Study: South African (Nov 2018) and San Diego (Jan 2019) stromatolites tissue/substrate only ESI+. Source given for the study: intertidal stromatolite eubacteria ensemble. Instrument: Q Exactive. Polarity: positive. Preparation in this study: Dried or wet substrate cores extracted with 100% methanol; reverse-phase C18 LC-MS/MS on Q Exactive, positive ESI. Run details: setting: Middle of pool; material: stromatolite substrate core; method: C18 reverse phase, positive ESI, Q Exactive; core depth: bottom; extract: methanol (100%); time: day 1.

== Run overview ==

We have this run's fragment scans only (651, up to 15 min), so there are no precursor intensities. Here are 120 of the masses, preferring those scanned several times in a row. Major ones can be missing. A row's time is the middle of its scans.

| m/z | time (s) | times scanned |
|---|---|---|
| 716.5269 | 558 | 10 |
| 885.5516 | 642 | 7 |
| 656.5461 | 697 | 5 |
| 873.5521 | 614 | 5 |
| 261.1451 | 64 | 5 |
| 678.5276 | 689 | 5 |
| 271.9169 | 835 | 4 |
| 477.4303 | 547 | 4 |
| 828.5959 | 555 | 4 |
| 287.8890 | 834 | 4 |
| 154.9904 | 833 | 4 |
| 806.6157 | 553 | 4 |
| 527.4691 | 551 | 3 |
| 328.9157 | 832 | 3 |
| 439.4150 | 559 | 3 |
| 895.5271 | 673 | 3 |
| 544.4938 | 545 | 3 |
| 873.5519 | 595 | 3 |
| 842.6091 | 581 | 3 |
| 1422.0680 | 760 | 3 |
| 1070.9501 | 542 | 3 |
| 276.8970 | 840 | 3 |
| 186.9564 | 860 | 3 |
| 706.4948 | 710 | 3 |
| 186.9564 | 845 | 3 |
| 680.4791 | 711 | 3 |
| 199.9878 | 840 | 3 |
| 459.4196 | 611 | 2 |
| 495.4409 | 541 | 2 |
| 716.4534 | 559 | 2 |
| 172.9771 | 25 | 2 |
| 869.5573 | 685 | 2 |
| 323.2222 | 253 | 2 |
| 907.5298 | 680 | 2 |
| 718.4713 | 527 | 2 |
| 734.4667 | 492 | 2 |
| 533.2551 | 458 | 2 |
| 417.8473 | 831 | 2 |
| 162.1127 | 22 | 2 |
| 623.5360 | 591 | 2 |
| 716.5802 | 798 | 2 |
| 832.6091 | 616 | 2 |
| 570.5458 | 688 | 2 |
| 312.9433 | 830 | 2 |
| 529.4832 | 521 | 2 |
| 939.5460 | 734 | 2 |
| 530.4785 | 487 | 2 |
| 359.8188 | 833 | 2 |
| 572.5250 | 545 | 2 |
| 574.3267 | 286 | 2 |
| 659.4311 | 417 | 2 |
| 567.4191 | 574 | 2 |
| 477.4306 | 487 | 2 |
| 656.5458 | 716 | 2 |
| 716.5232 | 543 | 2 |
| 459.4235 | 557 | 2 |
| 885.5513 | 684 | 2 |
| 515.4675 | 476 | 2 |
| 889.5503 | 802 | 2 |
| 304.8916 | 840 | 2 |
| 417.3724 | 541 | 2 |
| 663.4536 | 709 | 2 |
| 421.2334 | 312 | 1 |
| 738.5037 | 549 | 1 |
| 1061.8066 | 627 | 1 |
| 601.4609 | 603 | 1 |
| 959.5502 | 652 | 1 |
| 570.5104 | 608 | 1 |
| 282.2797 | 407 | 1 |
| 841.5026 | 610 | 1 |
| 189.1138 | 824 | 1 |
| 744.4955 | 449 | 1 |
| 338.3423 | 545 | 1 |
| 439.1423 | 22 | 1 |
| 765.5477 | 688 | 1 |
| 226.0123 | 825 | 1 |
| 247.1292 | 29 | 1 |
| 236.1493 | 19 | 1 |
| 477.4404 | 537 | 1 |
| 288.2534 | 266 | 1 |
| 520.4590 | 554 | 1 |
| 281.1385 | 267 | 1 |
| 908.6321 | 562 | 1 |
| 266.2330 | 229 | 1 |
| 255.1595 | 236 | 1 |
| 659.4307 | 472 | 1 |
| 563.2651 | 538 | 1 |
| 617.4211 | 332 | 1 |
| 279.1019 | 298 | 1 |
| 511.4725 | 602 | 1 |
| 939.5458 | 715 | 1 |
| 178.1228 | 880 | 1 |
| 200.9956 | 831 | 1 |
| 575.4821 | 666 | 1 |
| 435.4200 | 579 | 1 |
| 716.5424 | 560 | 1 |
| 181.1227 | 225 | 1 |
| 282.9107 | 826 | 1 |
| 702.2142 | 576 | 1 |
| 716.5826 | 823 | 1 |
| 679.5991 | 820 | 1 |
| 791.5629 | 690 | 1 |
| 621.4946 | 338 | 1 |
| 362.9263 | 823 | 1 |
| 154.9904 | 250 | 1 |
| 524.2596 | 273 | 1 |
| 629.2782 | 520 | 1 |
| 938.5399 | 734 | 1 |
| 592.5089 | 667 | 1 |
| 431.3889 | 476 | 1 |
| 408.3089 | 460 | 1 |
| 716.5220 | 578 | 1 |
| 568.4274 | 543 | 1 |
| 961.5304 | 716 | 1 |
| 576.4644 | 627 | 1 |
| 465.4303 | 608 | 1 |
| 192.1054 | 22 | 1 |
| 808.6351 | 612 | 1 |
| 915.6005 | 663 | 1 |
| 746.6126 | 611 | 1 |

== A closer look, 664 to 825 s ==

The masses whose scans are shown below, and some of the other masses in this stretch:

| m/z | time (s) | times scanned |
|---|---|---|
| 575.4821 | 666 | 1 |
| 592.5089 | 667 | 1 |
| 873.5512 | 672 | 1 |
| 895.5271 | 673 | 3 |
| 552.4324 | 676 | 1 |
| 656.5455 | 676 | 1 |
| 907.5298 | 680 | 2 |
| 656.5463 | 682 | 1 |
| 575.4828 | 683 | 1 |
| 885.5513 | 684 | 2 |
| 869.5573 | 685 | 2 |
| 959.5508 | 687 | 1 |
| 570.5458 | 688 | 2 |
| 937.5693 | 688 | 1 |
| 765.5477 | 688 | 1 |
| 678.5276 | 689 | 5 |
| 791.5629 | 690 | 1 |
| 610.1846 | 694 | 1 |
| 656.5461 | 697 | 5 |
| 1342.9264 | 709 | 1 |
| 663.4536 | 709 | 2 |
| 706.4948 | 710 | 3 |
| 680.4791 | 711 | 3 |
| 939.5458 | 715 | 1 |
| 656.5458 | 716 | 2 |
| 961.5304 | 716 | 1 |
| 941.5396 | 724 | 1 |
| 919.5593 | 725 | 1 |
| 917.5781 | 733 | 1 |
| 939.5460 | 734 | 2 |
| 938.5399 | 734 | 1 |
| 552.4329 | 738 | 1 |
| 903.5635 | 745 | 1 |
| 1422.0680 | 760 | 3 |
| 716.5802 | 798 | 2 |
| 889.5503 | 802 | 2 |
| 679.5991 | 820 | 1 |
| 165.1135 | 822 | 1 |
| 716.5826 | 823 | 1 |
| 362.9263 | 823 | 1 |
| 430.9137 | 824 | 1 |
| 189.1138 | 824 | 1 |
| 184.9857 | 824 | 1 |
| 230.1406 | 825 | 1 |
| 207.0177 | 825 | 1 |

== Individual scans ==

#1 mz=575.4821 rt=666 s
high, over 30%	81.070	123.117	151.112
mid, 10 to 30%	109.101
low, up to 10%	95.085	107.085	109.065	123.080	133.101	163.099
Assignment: Level 4: C40H63O2+.
Annotated peaks:
- 151.112 C10H15O+
- 123.117 C9H15+
- 109.101 C8H13+
- 109.065 C7H9O+
- 107.085 C8H11+
- 95.085 C7H11+
- 81.070 C6H9+

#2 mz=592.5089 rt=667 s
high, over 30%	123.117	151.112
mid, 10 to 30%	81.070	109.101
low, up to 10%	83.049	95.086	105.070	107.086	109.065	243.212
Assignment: Level 4: C40H66NO2+.
Annotated peaks:
- 151.112 C10H15O+
- 123.117 C9H15+
- 109.101 C8H13+
- 109.065 C7H9O+
- 107.086 C8H11+
- 95.086 C7H11+
- 81.070 C6H9+

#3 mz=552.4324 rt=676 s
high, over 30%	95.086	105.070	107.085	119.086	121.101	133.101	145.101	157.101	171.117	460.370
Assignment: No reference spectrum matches. Formula: undetermined. Low-mass fragments fit 171.117 C13H15+, 157.101 C12H13+, 145.101 C11H13+, 133.101 C10H13+, 121.101 C9H13+, 119.086 C9H11+, 107.085 C8H11+, 105.070 C8H9+, 95.086 C7H11+.

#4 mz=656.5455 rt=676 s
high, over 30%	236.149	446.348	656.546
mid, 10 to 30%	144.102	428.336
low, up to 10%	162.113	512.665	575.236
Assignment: Level 3: DGTS 28:0 | C38H73NO7 | [M+H]+.
Annotated peaks:
- 656.546 C38H74NO7+ precursor
- 446.348 C24H48NO6+
- 428.336 C24H46NO5+
- 236.149 C10H22NO5+
- 162.113 C7H16NO3+
- 144.102 C7H14NO2+

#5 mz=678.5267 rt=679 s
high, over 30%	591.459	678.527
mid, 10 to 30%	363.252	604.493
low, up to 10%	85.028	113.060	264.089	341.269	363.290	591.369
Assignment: Tentative composition C38H73NNaO7+.
Annotated peaks:
- 678.527 C38H73NNaO7+ precursor
- 341.269 C20H37O4+
- 113.060 C6H9O2+
- 85.028 C4H5O2+

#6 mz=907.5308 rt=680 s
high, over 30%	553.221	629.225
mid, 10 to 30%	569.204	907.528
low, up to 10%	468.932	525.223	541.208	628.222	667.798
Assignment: Tentatively Pheophytin-b, C=Cc1c(C)c2cc3nc(c4c5[nH]c(cc6nc(cc1[nH]2)C(C=O)=C6CC)c(C)c5C(=O)C4C(=O)OC)C(CCC(=O)OCC=C(C)CCCC(C)CCCC(C)CCCC(C)C)C3C or a related isomer (C55H72N4O6, [M+Na]+). Class: Tetrapyrroles and derivatives. This ion alone may not settle the call.
Annotated peaks:
- 907.528 C55H72N4NaO6+ precursor
- 569.204 C34H30N2NaO5+
- 525.223 C31H34NaO6+

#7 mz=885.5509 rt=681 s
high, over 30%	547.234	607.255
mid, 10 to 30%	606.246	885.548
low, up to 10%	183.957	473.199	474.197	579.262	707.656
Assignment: Comes out with scan 6, and together they fit one molecule, C55H72N4O6, as [M+Na]+ there and [M+H]+ here. Tentatively Pheophytin-b, C=Cc1c(C)c2cc3nc(c4c5[nH]c(cc6nc(cc1[nH]2)C(C=O)=C6CC)c(C)c5C(=O)C4C(=O)OC)C(CCC(=O)OCC=C(C)CCCC(C)CCCC(C)CCCC(C)C)C3C or a related isomer (C55H72N4O6, [M+H]+).
Annotated peaks:
- 885.548 C55H73N4O6+ precursor
- 607.255 C35H35N4O6+
- 606.246 C35H34N4O6+•
- 579.262 C34H35N4O5+
- 547.234 C33H31N4O4+
- 474.197 C34H24N3+

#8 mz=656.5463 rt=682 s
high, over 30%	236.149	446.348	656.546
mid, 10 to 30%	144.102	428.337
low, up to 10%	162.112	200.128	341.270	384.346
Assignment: Fragments are those of a DGTS or DGTA betaine lipid. Mass fits DGTS 28:0, C38H73NO7, as [M+H]+.
Annotated peaks:
- 656.546 C38H74NO7+ precursor
- 446.348 C24H48NO6+
- 428.337 C24H46NO5+
- 236.149 C10H22NO5+
- 162.112 C7H16NO3+
- 144.102 C7H14NO2+

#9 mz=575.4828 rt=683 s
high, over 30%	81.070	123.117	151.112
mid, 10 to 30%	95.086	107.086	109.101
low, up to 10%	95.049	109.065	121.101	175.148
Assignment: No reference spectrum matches. Formula candidates: C40H63O2+, score 0.76. Under C40H63O2+: assigned product ions: 175.148 C13H19+, 151.112 C10H15O+, 123.117 C9H15+, 121.101 C9H13+, 109.101 C8H13+, 109.065 C7H9O+, 107.086 C8H11+, 95.086 C7H11+, 95.049 C6H7O+, 81.070 C6H9+.

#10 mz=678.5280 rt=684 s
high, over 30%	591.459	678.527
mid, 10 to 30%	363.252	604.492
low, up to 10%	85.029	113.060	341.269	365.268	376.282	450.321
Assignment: Tentative composition C38H73NNaO7+.
Annotated peaks:
- 678.527 C38H73NNaO7+ precursor
- 113.060 C6H9O2+

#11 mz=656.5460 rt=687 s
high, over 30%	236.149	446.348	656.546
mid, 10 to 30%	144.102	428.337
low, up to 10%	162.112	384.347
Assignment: DGTS or DGTA betaine lipid; DGTS 28:0; C38H73NO7; [M+H]+.
Annotated peaks:
- 656.546 C38H74NO7+ precursor
- 446.348 C24H48NO6+
- 428.337 C24H46NO5+
- 236.149 C10H22NO5+
- 162.112 C7H16NO3+
- 144.102 C7H14NO2+

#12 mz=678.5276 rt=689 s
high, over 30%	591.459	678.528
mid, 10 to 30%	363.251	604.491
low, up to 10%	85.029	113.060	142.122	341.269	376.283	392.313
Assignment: Tentative composition C38H73NNaO7+.
Annotated peaks:
- 678.528 C38H73NNaO7+ precursor
- 363.251 C20H36NaO4+
- 341.269 C20H37O4+
- 113.060 C6H9O2+

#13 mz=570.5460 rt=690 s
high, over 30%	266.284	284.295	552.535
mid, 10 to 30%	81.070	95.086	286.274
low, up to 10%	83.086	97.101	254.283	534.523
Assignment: Lipid Cer 35:0;O3 (C35H71NO4, [M+H]+); chains and positions are not fixed.
Annotated peaks:
- 552.535 C35H70NO3+
- 534.523 C35H68NO2+
- 286.274 C17H36NO2+
- 284.295 C18H38NO+
- 266.284 C18H36N+
- 97.101 C7H13+
- 95.086 C7H11+
- 83.086 C6H11+
- 81.070 C6H9+

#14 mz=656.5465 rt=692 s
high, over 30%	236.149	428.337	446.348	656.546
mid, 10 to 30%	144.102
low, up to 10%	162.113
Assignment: Fragments are those of a DGTS or DGTA betaine lipid. Mass fits DGTS 28:0, C38H73NO7, as [M+H]+.
Annotated peaks:
- 656.546 C38H74NO7+ precursor
- 446.348 C24H48NO6+
- 428.337 C24H46NO5+
- 236.149 C10H22NO5+
- 162.113 C7H16NO3+
- 144.102 C7H14NO2+

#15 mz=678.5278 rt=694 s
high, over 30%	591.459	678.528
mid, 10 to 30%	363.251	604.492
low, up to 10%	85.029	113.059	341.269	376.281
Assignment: Tentative composition C38H73NNaO7+.
Annotated peaks:
- 678.528 C38H73NNaO7+ precursor
- 363.251 C20H36NaO4+
- 341.269 C20H37O4+
- 113.059 C6H9O2+

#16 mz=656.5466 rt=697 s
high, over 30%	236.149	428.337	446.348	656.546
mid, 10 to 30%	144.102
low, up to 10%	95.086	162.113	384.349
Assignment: Lipid: DGTS 28:0 (C38H73NO7, [M+H]+).
Annotated peaks:
- 656.546 C38H74NO7+ precursor
- 446.348 C24H48NO6+
- 428.337 C24H46NO5+
- 236.149 C10H22NO5+
- 162.113 C7H16NO3+
- 144.102 C7H14NO2+

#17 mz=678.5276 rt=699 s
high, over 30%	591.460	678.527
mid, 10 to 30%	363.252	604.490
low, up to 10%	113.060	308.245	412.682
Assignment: Tentative composition C38H73NNaO7+.
Annotated peaks:
- 678.527 C38H73NNaO7+ precursor
- 604.490 C35H67NNaO5+
- 308.245 C15H34NO5+
- 113.060 C6H9O2+

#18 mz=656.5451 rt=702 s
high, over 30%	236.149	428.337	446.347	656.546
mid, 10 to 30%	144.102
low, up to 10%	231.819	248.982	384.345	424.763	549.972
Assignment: Lipid: DGTS 28:0 (C38H73NO7, [M+H]+).
Annotated peaks:
- 656.546 C38H74NO7+ precursor
- 446.347 C24H48NO6+
- 428.337 C24H46NO5+
- 236.149 C10H22NO5+
- 144.102 C7H14NO2+

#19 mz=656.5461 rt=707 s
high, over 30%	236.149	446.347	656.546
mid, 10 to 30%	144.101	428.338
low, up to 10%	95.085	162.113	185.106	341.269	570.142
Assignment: Lipid: DGTS 28:0 (C38H73NO7, [M+H]+).
Annotated peaks:
- 656.546 C38H74NO7+ precursor
- 446.347 C24H48NO6+
- 428.338 C24H46NO5+
- 236.149 C10H22NO5+
- 162.113 C7H16NO3+
- 144.101 C7H14NO2+

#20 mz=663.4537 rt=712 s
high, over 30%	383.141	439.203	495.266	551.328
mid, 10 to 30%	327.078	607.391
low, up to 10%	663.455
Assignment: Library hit: Tris(2,4-di-tert-butylphenyl)phosphate; C42H63O4P; [M+H]+; CC(C)(C)c1ccc(OP(=O)(Oc2ccc(C(C)(C)C)cc2C(C)(C)C)Oc2ccc(C(C)(C)C)cc2C(C)(C)C)c(C(C)(C)C)c1. Compound class: Organic phosphoric acids and derivatives.
Annotated peaks:
- 663.455 C42H64O4P+ precursor
- 607.391 C38H56O4P+
- 551.328 C34H48O4P+
- 495.266 C30H40O4P+
- 439.203 C26H32O4P+
- 383.141 C22H24O4P+

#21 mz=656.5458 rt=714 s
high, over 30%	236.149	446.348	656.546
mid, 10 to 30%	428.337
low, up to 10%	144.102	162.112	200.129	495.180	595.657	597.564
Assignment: Level 3: DGTS 28:0 | C38H73NO7 | [M+H]+.
Annotated peaks:
- 656.546 C38H74NO7+ precursor
- 446.348 C24H48NO6+
- 428.337 C24H46NO5+
- 236.149 C10H22NO5+
- 200.129 C10H18NO3+
- 162.112 C7H16NO3+
- 144.102 C7H14NO2+

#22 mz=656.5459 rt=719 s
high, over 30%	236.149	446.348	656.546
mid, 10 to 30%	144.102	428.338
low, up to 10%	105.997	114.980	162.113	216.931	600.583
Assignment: Lipid: DGTS 28:0 (C38H73NO7, [M+H]+). Only the total of carbons and double bonds is known.
Annotated peaks:
- 656.546 C38H74NO7+ precursor
- 446.348 C24H48NO6+
- 428.338 C24H46NO5+
- 236.149 C10H22NO5+
- 144.102 C7H14NO2+

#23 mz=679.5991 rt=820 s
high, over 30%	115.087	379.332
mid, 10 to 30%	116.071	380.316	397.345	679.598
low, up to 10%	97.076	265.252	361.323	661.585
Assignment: C41H79N2O5+; most likely C41H78N2O5 as [M+H]+. No structure assigned. Class: Carboxylic acids and derivatives.
Ranked candidates for C41H78N2O5 [M+H]+:
- CCCCCCCCC=CCCCCCCCC(=O)OC(CCCCCCCCCCCCCCC)CC(=O)NC(CCCN)C(=O)O (in silico), p=10%
- CCCCCCCCC=CCCCCCCCC(=O)OC(CCCCCCCCC)CCCCCCCC(=O)NC(CCCN)C(=O)O, p=10%
- something else, p=80%
Annotated peaks:
- 679.598 C41H79N2O5+ precursor
- 661.585 C41H77N2O4+
- 380.316 C23H42NO3+
- 379.332 C23H43N2O2+
- 361.323 C23H41N2O+
- 265.252 C18H33O+
- 116.071 C5H10NO2+
- 115.087 C5H11N2O+
- 97.076 C5H9N2+

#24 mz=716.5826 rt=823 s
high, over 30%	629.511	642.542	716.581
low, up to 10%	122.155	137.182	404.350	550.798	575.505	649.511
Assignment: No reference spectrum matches. Formula candidates: C44H78NO6+, score 0.66. Under C44H78NO6+: assigned product ions: 642.542 C41H72NO4+, 629.511 C40H69O5+, 575.505 C37H67O4+.

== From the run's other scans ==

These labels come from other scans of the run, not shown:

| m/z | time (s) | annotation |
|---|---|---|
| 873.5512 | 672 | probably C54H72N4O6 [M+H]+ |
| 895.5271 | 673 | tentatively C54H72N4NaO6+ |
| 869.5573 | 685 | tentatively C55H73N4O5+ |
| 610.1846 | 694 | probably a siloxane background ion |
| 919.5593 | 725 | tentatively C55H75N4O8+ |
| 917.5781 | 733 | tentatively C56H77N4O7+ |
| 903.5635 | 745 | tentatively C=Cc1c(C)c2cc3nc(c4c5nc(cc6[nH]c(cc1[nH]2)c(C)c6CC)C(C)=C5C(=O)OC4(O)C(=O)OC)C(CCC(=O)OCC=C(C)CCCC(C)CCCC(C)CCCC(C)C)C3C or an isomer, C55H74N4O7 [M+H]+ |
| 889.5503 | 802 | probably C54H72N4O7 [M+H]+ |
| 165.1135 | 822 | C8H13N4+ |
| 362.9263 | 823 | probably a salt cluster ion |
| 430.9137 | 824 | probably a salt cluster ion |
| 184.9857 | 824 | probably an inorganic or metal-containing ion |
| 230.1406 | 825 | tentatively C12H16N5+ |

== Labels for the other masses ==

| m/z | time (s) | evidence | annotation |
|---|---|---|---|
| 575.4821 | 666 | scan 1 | C40H63O2+ |
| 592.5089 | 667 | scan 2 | C40H66NO2+ |
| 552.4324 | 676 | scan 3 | no label |
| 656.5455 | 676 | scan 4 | DGTS 28:0, C38H73NO7 [M+H]+ |
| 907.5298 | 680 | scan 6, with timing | probably [M+Na]+ of the molecule that gives 885.5513 (tentatively Pheophytin-b or an isomer) |
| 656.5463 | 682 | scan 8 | DGTS 28:0, C38H73NO7 [M+H]+ |
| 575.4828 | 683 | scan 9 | no label |
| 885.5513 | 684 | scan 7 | tentatively Pheophytin-b or an isomer, C55H72N4O6 [M+H]+ |
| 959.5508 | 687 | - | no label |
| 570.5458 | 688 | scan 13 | Cer 35:0;O3, C35H71NO4 [M+H]+ |
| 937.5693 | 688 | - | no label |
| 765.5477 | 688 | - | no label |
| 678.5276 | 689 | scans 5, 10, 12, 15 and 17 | tentatively C38H73NNaO7+ |
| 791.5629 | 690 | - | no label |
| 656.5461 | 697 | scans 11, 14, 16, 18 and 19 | DGTS 28:0, C38H73NO7 [M+H]+ |
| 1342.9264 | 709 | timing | probably [2M+NH4]+ of the molecule that gives 663.4536 (putatively Tris(2,4-di-tert-butylphenyl)phosphate), usually a lab contaminant |
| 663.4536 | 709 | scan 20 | putatively Tris(2,4-di-tert-butylphenyl)phosphate, C42H63O4P [M+H]+, usually a lab contaminant |
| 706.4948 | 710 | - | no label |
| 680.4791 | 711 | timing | probably [M+NH4]+ of the molecule that gives 663.4536 (putatively Tris(2,4-di-tert-butylphenyl)phosphate), usually a lab contaminant |
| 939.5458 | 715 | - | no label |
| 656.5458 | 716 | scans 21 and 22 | DGTS 28:0, C38H73NO7 [M+H]+ |
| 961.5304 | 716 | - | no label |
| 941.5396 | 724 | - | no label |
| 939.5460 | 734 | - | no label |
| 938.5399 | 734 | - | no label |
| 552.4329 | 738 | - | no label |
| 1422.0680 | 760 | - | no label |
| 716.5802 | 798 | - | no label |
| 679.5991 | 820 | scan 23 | probably C41H78N2O5 [M+H]+ |
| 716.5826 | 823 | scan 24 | no label |
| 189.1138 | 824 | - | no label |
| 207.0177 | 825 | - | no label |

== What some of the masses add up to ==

- At 684 s, 2 masses probably come from one molecule, tentatively Pheophytin-b or an isomer (C55H72N4O6): 885.5513 [M+H]+ and 907.5298 [M+Na]+.
- At 709 s, 3 masses probably come from one molecule, putatively Tris(2,4-di-tert-butylphenyl)phosphate (C42H63O4P), usually a lab contaminant: 663.4536 [M+H]+, 680.4791 [M+NH4]+ and 1342.9264 [2M+NH4]+.